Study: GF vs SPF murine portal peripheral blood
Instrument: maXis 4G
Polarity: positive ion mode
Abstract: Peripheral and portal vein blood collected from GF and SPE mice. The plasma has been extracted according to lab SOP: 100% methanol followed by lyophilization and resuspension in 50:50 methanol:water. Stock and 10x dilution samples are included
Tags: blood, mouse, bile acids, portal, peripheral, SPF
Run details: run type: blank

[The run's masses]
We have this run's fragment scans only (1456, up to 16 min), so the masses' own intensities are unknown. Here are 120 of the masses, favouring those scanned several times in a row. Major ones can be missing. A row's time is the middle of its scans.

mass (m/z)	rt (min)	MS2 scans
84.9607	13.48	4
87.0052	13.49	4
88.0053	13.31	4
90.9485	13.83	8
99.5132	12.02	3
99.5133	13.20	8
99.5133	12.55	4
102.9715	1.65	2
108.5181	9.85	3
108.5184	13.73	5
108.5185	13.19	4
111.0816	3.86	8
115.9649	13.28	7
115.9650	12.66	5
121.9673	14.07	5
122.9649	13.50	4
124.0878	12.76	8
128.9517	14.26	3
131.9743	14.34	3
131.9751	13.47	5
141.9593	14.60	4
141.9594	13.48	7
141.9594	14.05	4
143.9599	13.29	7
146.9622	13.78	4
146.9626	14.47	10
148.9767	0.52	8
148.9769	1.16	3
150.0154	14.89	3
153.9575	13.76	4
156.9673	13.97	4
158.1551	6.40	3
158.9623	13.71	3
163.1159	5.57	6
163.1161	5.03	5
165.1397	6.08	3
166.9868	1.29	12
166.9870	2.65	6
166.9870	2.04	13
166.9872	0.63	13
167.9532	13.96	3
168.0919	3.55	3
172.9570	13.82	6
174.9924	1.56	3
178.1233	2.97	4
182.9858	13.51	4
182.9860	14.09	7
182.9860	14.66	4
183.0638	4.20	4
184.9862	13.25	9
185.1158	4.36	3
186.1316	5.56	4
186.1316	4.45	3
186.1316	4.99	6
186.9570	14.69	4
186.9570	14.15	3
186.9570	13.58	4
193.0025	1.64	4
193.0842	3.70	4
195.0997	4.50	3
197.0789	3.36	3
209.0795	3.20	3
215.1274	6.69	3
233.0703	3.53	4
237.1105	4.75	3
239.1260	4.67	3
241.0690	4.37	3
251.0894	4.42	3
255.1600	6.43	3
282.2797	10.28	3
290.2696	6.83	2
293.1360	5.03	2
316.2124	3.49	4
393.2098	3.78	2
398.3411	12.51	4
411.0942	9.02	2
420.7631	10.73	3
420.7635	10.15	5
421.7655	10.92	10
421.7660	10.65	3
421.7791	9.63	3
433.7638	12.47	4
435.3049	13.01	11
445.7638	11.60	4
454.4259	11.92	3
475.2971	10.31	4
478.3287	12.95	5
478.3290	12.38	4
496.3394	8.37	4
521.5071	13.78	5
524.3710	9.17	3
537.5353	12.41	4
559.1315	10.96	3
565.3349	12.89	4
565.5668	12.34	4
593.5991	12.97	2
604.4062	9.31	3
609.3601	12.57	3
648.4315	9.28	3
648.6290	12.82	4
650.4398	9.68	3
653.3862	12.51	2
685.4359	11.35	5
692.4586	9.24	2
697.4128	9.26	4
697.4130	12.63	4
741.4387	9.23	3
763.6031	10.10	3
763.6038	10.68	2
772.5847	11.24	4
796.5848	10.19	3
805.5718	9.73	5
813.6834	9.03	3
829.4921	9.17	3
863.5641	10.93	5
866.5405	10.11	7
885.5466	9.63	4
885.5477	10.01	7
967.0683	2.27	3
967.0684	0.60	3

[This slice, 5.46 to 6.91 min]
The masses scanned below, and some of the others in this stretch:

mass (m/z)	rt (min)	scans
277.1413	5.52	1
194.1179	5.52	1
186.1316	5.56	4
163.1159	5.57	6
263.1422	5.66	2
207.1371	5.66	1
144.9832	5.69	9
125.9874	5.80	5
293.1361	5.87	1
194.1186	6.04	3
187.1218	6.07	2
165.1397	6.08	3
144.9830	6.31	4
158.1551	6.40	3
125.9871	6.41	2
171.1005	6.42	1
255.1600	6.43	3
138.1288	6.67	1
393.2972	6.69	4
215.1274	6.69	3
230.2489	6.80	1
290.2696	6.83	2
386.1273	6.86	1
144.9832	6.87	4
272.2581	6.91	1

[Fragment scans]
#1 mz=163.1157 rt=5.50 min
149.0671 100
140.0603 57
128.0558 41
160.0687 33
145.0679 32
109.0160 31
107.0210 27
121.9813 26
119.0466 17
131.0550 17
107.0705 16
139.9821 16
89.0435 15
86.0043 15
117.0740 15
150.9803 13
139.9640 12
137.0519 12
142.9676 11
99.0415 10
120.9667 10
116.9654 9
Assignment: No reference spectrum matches. Formula: undetermined. Neutral losses: C2H6O to 117.0740.

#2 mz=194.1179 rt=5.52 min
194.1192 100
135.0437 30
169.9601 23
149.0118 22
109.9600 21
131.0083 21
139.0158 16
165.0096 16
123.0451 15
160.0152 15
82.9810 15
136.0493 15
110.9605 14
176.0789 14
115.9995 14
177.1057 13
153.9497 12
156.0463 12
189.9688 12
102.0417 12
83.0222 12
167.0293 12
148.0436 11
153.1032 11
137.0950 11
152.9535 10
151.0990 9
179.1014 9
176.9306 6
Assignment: Tentative composition C11H16NO2+. Some main peaks are unassigned, so the spectrum may be mixed.

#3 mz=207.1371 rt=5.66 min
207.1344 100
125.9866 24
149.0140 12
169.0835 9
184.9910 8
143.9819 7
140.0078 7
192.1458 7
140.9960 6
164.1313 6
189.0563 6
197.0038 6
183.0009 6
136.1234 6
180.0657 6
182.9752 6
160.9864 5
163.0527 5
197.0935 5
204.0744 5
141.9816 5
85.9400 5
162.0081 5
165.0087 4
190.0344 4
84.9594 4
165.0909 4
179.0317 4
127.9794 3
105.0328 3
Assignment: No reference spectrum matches. Formula: undetermined. Neutral losses: C3H6 to 165.0909, HNCO to 164.1313.

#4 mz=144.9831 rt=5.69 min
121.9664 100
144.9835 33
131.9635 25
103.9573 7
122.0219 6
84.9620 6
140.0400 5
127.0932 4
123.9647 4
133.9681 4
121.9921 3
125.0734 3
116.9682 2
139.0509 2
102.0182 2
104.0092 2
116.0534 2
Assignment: Probably not a sample metabolite as such: chromium adduct ion, CrC2H7NO3+.

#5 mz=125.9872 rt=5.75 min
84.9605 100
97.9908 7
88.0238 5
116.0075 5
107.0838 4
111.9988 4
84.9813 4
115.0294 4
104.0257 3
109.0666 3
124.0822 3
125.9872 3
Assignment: Likely inorganic or metal-containing ion.

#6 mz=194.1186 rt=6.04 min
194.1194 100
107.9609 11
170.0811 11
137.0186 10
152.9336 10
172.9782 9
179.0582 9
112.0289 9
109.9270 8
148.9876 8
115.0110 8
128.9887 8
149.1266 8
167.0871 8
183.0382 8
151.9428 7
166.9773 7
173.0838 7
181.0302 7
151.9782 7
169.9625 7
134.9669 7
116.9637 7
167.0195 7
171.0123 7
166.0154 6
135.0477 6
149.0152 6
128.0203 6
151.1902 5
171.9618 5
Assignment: Tentative composition C11H16NO2+. This scan alone may not settle the call.

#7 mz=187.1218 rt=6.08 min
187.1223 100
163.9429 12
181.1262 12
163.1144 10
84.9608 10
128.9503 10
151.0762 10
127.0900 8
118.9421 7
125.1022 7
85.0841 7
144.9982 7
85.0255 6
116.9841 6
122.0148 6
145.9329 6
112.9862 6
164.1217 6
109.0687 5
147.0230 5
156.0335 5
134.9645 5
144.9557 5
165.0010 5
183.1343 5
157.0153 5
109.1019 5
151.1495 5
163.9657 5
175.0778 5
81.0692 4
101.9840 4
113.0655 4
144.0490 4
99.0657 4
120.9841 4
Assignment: Tentative composition C10H16N2Na+. Another ion of the same compound would help confirm this.

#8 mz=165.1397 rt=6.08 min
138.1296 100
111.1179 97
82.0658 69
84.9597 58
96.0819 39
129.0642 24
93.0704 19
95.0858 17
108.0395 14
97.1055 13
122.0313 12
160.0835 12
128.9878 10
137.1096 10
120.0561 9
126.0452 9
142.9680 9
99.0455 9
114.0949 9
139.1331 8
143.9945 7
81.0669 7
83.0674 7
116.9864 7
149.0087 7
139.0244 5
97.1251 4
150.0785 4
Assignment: Tentative composition C10H17N2+. The call may need more than this one scan.
Annotated peaks: 111.1179 C8H15+ | 96.0819 C6H10N+ | 95.0858 C7H11+ | 93.0704 C7H9+ | 82.0658 C5H8N+
Ranked candidates for C10H16N2 [M+H]+: 2,5-diisocyano-2,5-dimethylhexane, [C-]#[N+]C(C)(C)CCC(C)(C)[N+]#[C-] 0.25 | 1,8-diisocyanooctane, [C-]#[N+]CCCCCCCC[N+]#[C-] 0.11 | 2,2,5,5-tetramethylhexanedinitrile, CC(C)(C#N)CCC(C)(C)C#N 0.08 | 2,5-diisocyano-2,4-dimethylhexane, [C-]#[N+]C(C)C(C)CC(C)(C)[N+]#[C-] 0.04 | not listed 0.52

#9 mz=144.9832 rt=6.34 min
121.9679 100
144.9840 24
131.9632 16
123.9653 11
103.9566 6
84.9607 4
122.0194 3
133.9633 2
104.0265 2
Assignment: Likely inorganic or metal-containing ion.

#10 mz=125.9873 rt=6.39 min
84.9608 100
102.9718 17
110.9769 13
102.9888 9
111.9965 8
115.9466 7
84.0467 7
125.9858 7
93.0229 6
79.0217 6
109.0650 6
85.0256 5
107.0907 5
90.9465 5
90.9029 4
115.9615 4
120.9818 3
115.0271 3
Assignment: Likely inorganic or metal-containing ion.

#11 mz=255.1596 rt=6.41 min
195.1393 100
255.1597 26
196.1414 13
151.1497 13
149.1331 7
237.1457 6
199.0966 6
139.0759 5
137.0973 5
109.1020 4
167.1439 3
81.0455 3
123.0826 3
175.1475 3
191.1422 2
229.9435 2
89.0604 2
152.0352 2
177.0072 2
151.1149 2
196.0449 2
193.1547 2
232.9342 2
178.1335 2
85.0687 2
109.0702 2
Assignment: Likely formula C14H22O4 ([M+H]+, ion C14H23O4+).
Annotated peaks: 255.1597 C14H23O4+ precursor | 199.0966 C10H15O4+ | 195.1393 C12H19O2+ | 151.1497 C11H19+ | 149.1331 C11H17+ | 139.0759 C8H11O2+ | 137.0973 C9H13O+ | 109.1020 C8H13+

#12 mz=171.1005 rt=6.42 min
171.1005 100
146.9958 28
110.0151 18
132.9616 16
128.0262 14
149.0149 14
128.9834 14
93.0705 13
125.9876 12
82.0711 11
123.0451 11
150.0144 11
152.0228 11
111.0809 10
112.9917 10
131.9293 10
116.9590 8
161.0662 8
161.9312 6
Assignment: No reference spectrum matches. Formula: undetermined. Neutral losses: C2H4O2 to 111.0809.

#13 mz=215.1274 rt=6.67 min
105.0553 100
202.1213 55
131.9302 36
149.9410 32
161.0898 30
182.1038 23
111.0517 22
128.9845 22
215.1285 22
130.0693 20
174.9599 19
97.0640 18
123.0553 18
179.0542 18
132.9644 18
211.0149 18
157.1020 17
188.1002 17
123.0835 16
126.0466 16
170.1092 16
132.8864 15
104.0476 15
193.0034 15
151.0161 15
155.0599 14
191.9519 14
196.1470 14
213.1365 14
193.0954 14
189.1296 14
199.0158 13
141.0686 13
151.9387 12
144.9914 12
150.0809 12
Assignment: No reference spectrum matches. Formula: undetermined.

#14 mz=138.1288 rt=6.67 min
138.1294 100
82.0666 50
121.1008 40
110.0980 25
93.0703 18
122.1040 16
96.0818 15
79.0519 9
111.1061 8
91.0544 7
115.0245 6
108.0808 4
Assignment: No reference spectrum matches. Formula: undetermined. Neutral losses: C2H4 to 110.0980, C3H6 to 96.0818, C4H8 to 82.0666.

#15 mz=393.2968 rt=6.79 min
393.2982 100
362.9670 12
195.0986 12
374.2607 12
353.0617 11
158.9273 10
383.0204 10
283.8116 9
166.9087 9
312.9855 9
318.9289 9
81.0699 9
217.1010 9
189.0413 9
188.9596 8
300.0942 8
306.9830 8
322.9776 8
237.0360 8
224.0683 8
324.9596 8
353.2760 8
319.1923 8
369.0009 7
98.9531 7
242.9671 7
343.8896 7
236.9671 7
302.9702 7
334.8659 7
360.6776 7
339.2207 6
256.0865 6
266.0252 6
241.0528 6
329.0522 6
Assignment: Tentative composition C22H42NaO4+. Another ion of the same compound would help confirm this.

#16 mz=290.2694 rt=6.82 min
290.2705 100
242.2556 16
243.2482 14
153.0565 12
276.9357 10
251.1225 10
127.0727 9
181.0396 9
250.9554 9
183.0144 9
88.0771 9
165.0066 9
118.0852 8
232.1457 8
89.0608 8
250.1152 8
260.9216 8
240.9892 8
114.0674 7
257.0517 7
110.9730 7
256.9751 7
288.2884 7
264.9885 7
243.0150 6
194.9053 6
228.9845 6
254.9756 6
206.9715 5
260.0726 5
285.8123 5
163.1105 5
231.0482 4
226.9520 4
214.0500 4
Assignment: Tentative composition C16H36NO3+. The call may need more than this one scan.

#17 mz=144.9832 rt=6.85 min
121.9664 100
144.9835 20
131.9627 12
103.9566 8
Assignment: Likely inorganic or metal-containing ion.

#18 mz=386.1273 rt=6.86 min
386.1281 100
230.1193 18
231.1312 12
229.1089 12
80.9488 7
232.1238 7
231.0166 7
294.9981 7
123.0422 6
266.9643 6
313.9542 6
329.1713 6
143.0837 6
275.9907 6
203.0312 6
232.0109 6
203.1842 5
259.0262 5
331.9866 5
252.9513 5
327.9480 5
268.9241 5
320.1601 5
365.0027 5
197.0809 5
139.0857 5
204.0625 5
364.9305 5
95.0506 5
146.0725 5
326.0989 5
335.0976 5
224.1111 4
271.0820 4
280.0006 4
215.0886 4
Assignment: Tentative composition C18H20N5O3S+. This scan alone may not settle the call.

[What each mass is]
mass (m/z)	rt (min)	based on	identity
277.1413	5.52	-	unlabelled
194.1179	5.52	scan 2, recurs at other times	tentatively C11H16NO2+ (the spectrum may be mixed) (perhaps background, or a peak's tail)
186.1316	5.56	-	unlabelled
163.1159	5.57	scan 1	unlabelled
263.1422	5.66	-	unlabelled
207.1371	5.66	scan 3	unlabelled
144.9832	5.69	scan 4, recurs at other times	probably a chromium adduct ion (perhaps background, or a peak's tail)
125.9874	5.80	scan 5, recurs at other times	probably an inorganic or metal-containing ion (perhaps background, or a peak's tail)
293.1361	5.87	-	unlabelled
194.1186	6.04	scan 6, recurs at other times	tentatively C11H16NO2+ (perhaps background, or a peak's tail)
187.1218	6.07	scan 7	tentatively C10H16N2Na+
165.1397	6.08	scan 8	tentatively C10H17N2+
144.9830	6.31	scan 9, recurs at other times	probably an inorganic or metal-containing ion (perhaps background, or a peak's tail)
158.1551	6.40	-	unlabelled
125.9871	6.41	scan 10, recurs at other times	probably an inorganic or metal-containing ion (perhaps background, or a peak's tail)
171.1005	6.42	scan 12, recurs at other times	unlabelled (perhaps background, or a peak's tail)
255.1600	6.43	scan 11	probably C14H22O4 [M+H]+
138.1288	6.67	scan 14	unlabelled
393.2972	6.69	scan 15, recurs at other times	tentatively C22H42NaO4+ (perhaps background, or a peak's tail)
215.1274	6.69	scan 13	unlabelled
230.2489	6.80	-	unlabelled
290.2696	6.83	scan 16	tentatively C16H36NO3+
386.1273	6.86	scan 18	tentatively C18H20N5O3S+
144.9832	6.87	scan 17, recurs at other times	probably an inorganic or metal-containing ion (perhaps background, or a peak's tail)
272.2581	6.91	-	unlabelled